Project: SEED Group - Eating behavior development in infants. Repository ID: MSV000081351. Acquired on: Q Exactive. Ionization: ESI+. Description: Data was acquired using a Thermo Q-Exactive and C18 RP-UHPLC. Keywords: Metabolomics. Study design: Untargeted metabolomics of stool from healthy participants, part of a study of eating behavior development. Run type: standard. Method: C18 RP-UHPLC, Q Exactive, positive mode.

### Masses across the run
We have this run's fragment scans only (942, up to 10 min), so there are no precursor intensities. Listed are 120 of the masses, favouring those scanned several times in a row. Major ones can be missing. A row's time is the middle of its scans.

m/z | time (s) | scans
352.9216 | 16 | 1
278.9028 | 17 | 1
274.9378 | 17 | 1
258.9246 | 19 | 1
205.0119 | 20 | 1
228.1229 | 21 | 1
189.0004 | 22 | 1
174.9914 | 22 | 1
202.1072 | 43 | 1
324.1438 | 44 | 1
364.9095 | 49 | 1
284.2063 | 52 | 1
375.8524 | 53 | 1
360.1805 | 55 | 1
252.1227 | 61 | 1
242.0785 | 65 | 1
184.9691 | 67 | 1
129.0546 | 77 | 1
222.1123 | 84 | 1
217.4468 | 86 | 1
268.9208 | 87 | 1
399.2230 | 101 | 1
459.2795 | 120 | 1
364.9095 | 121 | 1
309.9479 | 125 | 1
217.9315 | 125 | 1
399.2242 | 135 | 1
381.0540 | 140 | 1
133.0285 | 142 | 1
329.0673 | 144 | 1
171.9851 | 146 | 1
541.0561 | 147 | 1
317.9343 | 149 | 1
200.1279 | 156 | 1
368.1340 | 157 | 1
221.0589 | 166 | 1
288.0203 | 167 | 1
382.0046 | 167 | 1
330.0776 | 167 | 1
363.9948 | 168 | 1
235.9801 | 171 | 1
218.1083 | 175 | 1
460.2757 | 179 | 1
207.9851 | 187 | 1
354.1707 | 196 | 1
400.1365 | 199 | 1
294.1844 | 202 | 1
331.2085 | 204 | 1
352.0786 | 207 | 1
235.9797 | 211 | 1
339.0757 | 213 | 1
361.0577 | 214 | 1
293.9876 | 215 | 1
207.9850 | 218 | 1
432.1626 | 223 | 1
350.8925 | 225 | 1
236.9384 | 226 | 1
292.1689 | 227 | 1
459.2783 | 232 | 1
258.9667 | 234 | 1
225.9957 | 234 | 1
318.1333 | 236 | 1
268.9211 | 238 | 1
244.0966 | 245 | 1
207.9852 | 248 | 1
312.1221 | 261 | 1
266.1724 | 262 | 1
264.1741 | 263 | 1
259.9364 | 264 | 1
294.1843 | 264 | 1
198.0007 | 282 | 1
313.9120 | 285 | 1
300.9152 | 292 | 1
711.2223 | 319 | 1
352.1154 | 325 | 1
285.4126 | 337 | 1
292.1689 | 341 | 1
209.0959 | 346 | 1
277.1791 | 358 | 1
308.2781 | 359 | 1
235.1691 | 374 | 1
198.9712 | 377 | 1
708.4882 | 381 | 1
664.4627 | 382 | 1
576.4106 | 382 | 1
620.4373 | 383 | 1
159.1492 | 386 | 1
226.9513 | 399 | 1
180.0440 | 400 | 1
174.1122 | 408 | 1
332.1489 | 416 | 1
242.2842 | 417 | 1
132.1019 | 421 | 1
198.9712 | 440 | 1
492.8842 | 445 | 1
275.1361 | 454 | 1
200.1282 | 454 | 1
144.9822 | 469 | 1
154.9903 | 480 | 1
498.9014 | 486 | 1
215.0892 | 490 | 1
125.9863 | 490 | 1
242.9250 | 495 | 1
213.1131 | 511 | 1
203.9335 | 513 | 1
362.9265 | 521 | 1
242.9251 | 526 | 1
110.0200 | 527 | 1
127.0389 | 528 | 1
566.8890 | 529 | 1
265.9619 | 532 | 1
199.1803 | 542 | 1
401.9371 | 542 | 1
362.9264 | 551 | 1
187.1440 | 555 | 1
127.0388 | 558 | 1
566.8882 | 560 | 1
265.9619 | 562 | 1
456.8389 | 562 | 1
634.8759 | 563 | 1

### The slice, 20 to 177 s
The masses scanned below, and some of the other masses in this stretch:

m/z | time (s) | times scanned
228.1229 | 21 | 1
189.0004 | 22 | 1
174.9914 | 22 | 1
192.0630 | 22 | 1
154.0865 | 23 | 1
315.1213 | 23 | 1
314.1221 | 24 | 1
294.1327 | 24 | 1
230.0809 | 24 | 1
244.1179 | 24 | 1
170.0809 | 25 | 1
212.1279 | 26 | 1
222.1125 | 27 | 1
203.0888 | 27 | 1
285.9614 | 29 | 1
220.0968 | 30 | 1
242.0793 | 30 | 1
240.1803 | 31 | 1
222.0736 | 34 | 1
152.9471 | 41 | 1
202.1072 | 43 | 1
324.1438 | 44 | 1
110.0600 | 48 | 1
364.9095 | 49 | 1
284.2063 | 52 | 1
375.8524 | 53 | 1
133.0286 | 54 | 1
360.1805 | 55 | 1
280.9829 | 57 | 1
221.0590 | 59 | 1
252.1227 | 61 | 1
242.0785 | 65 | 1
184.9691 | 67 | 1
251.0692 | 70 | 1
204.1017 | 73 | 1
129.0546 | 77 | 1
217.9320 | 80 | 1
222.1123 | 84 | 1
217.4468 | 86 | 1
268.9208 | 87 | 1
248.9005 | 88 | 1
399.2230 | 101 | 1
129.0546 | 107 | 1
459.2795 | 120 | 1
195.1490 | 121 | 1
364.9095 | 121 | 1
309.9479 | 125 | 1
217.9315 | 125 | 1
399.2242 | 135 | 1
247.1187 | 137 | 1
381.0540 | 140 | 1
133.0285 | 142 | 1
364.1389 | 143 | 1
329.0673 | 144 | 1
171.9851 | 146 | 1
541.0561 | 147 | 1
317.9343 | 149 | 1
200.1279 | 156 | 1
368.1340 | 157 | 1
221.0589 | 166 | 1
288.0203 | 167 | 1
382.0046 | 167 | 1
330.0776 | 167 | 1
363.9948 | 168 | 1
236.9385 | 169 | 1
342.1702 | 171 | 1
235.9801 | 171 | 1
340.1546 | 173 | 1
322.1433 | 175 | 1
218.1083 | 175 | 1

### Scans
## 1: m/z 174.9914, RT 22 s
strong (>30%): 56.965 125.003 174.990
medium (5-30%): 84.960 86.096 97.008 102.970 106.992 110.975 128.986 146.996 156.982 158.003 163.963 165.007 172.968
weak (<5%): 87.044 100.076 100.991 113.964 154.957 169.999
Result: Reads as calcium adduct ion (CaC4H7O5+).

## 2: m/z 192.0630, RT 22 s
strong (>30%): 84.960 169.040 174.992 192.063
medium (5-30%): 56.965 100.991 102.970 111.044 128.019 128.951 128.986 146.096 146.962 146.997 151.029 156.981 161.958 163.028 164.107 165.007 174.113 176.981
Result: Ion formula C8H11NNaO3+; adduct and structure open. This ion alone may not settle the call. Some main peaks are unassigned, so the spectrum may be mixed.

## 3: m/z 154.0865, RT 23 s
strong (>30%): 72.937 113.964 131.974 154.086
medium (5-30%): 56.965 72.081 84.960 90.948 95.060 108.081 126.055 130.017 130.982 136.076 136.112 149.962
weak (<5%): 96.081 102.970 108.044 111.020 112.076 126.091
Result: Ion formula C8H12NO2+; adduct and structure open. This scan alone may not settle the call. Some main peaks are unassigned, so the spectrum may be mixed.

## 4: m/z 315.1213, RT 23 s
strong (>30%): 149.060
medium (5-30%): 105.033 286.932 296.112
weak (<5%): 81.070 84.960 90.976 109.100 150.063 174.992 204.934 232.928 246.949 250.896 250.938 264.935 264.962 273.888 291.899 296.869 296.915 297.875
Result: Formula candidates: C18H19O5+, score 0.26.

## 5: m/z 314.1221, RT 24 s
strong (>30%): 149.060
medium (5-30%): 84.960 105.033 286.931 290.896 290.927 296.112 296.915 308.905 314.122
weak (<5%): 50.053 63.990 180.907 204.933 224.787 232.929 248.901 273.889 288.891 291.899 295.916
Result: Likely formula C14H19NO7 ([M+H]+, ion C14H20NO7+). Likely class: Carboxylic acids and derivatives. This scan alone may not settle the call.
Peaks: 105.033 = C7H5O+; 149.060 = C9H9O2+; 296.112 = C14H18NO6+ loss of H2O; 314.122 = C14H20NO7+ (precursor)
Candidates for C14H19NO7 [M+H]+, with the chance of each: O=C(O)C(Cc1ccc(O)cc1)NCC1(O)OCC(O)C1O (in silico) 12%; O=C(O)C(Cc1ccc(O)cc1)NCC(=O)C(O)C(O)CO (in silico) 5%; something else 83%

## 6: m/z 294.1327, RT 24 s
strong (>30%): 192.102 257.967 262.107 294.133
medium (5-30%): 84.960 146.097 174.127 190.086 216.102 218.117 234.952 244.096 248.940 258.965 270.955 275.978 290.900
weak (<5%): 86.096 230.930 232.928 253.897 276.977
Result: Ion formula probably C15H20NO5+. This scan alone may not settle the call.
Peaks: 86.096 = C5H12N+; 146.097 = C10H12N+; 174.127 = C12H16N+; 190.086 = C11H12NO2+; 192.102 = C11H14NO2+; 216.102 = C13H14NO2+ loss of C2H6O3; 218.117 = C13H16NO2+ loss of C2H4O3; 244.096 = C14H14NO3+; 262.107 = C14H16NO4+ loss of CH4O; 294.133 = C15H20NO5+ (precursor)

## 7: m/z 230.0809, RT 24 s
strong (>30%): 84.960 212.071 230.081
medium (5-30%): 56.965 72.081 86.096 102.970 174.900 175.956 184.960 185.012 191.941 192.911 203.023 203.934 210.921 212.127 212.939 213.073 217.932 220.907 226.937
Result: Ion formula probably C13H12NO3+. The call may need more than this one scan.

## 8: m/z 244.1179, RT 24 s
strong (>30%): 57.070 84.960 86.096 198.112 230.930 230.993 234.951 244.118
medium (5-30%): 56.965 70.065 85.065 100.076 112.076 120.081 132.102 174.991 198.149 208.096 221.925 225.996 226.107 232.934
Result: Ion formula C11H18NO5+; adduct and structure open. This scan alone may not settle the call.
Peaks: 57.070 = C4H9+; 70.065 = C4H8N+; 85.065 = C5H9O+; 86.096 = C5H12N+; 100.076 = C5H10NO+; 112.076 = C6H10NO+; 120.081 = C8H10N+; 132.102 = C6H14NO2+; 198.112 = C10H16NO3+ loss of CH2O2; 208.096 = C11H14NO3+ loss of 2 H2O; 226.107 = C11H16NO4+ loss of H2O; 244.118 = C11H18NO5+ (precursor)
Candidates for C11H19NO6 [M+H-H2O]+, with the chance of each: O=C1CCCCN1CC1(O)OC(CO)C(O)C1O (in silico) 8%; O=C1CCCCN1CC1(O)OCC(O)C(O)C1O (in silico) 3%; something else 89%

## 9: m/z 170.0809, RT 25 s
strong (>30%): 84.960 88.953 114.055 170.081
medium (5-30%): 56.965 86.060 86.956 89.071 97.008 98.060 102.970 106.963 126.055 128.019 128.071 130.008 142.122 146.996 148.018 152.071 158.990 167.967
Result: Ion formula C8H12NO3+; adduct and structure open. This scan alone may not settle the call. Some main peaks are unassigned, so the spectrum may be mixed.

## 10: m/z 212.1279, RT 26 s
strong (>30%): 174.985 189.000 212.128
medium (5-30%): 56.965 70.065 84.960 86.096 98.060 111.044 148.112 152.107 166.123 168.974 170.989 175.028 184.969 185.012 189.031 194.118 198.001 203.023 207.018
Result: Ion formula probably C11H18NO3+. Some main peaks are unassigned, so the spectrum may be mixed.

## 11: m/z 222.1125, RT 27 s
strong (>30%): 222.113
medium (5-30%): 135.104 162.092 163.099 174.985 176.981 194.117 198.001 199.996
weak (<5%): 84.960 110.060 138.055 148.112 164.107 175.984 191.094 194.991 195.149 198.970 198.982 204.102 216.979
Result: Ion formula probably C12H16NO3+.

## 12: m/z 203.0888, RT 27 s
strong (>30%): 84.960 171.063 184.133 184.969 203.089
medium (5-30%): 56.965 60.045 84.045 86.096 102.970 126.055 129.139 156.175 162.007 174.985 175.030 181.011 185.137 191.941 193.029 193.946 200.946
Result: Losses from the precursor: CH4O to 171.063. Low-mass fragments fit 126.055 C6H8NO2+, 84.045 C4H6NO+.

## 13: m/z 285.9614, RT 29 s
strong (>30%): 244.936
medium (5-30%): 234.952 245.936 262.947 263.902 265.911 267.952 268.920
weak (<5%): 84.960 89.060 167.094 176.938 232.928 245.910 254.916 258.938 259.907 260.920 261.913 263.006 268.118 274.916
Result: Likely inorganic or metal-containing ion.

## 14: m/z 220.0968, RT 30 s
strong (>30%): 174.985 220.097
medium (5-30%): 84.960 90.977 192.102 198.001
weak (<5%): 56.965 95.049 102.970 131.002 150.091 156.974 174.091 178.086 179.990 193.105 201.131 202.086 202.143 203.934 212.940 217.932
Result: Ion formula C12H14NO3+; adduct and structure open. This ion alone may not settle the call.

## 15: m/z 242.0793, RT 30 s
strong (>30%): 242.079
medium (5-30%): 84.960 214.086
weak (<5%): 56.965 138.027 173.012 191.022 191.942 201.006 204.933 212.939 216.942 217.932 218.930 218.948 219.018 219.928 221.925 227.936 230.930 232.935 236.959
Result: No annotation.

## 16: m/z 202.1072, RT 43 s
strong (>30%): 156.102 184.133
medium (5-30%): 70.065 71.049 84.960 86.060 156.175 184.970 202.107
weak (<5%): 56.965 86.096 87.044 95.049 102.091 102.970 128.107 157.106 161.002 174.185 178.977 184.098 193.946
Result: Likely formula C9H15NO4 ([M+H]+, ion C9H16NO4+). Likely class: Carboxylic acids and derivatives.
Peaks: 70.065 = C4H8N+; 71.049 = C4H7O+; 86.060 = C4H8NO+; 86.096 = C5H12N+; 156.102 = C8H14NO2+ loss of CH2O2; 184.098 = C9H14NO3+ loss of H2O; 202.107 = C9H16NO4+ (precursor)

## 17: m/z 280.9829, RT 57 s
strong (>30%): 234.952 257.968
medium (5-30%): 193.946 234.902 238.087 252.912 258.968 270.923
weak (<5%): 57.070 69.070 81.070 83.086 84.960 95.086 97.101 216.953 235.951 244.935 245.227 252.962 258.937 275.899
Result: Likely inorganic or metal-containing ion.

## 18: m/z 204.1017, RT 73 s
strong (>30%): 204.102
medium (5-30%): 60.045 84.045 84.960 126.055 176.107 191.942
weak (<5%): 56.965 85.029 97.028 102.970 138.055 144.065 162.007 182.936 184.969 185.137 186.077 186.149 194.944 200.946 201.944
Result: Ion formula C12H14NO2+; adduct and structure open.
Peaks: 60.045 = C2H6NO+; 84.045 = C4H6NO+; 85.029 = C4H5O2+; 97.028 = C5H5O2+; 126.055 = C6H8NO2+ loss of C6H6; 138.055 = C7H8NO2+ loss of C5H6; 176.107 = C11H14NO+ loss of CO; 204.102 = C12H14NO2+ (precursor)

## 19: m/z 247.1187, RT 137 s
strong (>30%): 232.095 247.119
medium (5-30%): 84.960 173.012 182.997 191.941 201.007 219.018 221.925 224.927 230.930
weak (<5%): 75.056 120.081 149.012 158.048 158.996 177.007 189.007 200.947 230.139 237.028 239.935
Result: Ion formula probably C12H15N4O2+.

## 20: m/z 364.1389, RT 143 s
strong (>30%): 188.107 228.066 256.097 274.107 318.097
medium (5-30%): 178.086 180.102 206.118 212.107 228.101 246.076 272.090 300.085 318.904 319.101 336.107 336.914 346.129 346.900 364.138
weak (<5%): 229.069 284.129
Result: Likely formula C18H21NO7 ([M+H]+, ion C18H22NO7+).
Peaks: 178.086 = C10H12NO2+; 180.102 = C10H14NO2+; 188.107 = C12H14NO+; 206.118 = C12H16NO2+; 212.107 = C14H14NO+; 228.066 = C13H10NO3+; 246.076 = C13H12NO4+; 256.097 = C15H14NO3+; 272.090 = C15H14NO4+ loss of C3H8O3; 274.107 = C15H16NO4+ loss of C3H6O3; 284.129 = C17H18NO3+ loss of CH4O4; 318.097 = C16H16NO6+ loss of C2H6O; 336.107 = C16H18NO7+ loss of C2H4; 346.129 = C18H20NO6+ loss of H2O; 364.138 = C18H22NO7+ (precursor)

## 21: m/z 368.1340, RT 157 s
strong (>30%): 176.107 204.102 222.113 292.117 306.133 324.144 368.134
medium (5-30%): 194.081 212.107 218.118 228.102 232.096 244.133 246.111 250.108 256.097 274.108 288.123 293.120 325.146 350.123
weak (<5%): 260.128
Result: Ion formula C17H22NO8+; adduct and structure open.
Peaks: 176.107 = C11H14NO+; 194.081 = C10H12NO3+; 204.102 = C12H14NO2+; 212.107 = C14H14NO+; 218.118 = C13H16NO2+; 222.113 = C12H16NO3+; 228.102 = C14H14NO2+; 232.096 = C13H14NO3+; 244.133 = C15H18NO2+; 246.111 = C14H16NO3+; 250.108 = C13H16NO4+; 256.097 = C15H14NO3+; 260.128 = C15H18NO3+; 274.108 = C15H16NO4+ loss of C2H6O4; 288.123 = C16H18NO4+ loss of CH4O4; 292.117 = C15H18NO5+ loss of C2H4O3; 306.133 = C16H20NO5+ loss of CH2O3; 324.144 = C16H22NO6+ loss of CO2; 350.123 = C17H20NO7+ loss of H2O; 368.134 = C17H22NO8+ (precursor)

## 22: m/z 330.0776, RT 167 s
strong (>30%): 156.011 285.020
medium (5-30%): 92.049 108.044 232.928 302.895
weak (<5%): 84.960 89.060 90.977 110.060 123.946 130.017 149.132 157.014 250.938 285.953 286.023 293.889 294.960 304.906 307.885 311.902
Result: Losses from the precursor: C2H7N to 285.020. Low-mass fragments fit 108.044 C6H6NO+, 92.049 C6H6N+.

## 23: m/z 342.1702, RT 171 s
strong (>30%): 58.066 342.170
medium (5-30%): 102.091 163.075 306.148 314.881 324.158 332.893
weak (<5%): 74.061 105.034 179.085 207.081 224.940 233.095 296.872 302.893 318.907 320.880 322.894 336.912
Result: Ion formula C20H24NO4+; adduct and structure open.
Peaks: 58.066 = C3H8N+; 102.091 = C5H12NO+; 105.034 = C7H5O+; 163.075 = C10H11O2+; 306.148 = C20H20NO2+ loss of 2 H2O; 324.158 = C20H22NO3+ loss of H2O; 342.170 = C20H24NO4+ (precursor)

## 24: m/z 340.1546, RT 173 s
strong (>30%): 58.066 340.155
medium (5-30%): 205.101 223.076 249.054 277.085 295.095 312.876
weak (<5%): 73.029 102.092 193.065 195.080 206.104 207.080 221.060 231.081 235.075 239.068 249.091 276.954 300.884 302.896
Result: Ion formula C20H22NO4+; adduct and structure open.
Peaks: 58.066 = C3H8N+; 102.092 = C5H12NO+; 193.065 = C14H9O+; 205.101 = C16H13+; 207.080 = C15H11O+; 221.060 = C15H9O2+; 223.076 = C15H11O2+; 231.081 = C17H11O+; 235.075 = C16H11O2+; 249.091 = C17H13O2+ loss of C3H9NO2; 277.085 = C18H13O3+; 295.095 = C18H15O4+ loss of C2H7N; 340.155 = C20H22NO4+ (precursor)

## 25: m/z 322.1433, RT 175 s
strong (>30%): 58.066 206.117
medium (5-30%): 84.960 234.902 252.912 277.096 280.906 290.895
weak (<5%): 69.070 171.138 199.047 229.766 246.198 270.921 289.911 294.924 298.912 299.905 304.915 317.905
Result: Ion formula C20H20NO3+; adduct and structure open. This ion alone may not settle the call.
Peaks: 58.066 = C3H8N+; 206.117 = C12H16NO2+

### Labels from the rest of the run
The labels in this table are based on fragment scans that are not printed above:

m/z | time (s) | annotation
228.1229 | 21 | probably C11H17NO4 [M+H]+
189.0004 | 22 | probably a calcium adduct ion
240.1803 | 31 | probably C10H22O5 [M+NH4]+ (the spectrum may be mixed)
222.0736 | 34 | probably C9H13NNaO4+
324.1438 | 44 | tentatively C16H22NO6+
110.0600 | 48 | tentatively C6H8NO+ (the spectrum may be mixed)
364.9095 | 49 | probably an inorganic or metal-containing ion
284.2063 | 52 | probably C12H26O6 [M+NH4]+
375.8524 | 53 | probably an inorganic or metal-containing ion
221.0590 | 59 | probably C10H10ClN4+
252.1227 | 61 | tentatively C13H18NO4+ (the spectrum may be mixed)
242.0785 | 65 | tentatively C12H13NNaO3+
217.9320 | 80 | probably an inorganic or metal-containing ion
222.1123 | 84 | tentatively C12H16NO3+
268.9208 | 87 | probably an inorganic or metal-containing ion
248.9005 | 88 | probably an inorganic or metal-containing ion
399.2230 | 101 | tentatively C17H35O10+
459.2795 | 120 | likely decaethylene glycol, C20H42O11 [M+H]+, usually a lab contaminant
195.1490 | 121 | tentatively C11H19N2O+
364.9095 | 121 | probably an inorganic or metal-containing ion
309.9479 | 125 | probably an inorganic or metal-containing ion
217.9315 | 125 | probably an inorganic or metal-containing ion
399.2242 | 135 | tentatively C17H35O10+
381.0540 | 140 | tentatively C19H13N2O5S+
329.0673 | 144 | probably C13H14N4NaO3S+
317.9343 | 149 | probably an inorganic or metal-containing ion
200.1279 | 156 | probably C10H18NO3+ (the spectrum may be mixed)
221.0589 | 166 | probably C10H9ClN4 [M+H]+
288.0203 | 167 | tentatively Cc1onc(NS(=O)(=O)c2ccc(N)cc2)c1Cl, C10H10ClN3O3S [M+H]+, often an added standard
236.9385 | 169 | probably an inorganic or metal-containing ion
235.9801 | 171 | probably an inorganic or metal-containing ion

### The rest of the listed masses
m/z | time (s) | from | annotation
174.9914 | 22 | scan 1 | probably a calcium adduct ion
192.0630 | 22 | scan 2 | probably C8H11NNaO3+ (the spectrum may be mixed)
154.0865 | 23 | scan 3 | probably C8H12NO2+ (the spectrum may be mixed)
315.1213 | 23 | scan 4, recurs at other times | unknown (perhaps background, or a peak's tail)
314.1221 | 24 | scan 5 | probably C14H19NO7 [M+H]+
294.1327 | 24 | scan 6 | tentatively C15H20NO5+
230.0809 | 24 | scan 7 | tentatively C13H12NO3+
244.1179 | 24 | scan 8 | probably C11H18NO5+
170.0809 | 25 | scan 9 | probably C8H12NO3+ (the spectrum may be mixed)
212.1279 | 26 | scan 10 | tentatively C11H18NO3+ (the spectrum may be mixed)
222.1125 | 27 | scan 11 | tentatively C12H16NO3+
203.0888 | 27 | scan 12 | unknown
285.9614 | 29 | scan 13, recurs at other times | probably an inorganic or metal-containing ion (perhaps background, or a peak's tail)
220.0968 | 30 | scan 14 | probably C12H14NO3+
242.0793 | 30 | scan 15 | unknown
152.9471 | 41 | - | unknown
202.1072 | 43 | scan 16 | probably C9H15NO4 [M+H]+
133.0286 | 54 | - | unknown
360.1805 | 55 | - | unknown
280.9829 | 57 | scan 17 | probably an inorganic or metal-containing ion
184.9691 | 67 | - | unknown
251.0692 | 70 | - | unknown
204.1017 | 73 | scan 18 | C12H14NO2+
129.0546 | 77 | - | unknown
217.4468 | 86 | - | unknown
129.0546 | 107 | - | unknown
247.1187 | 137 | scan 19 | tentatively C12H15N4O2+
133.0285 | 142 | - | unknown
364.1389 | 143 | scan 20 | probably C18H21NO7 [M+H]+
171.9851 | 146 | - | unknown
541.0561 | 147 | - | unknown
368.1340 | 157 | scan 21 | C17H22NO8+
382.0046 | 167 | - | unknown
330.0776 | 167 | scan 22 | unknown
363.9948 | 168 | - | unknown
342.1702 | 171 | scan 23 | C20H24NO4+
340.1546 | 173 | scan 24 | C20H22NO4+
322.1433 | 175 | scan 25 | probably C20H20NO3+
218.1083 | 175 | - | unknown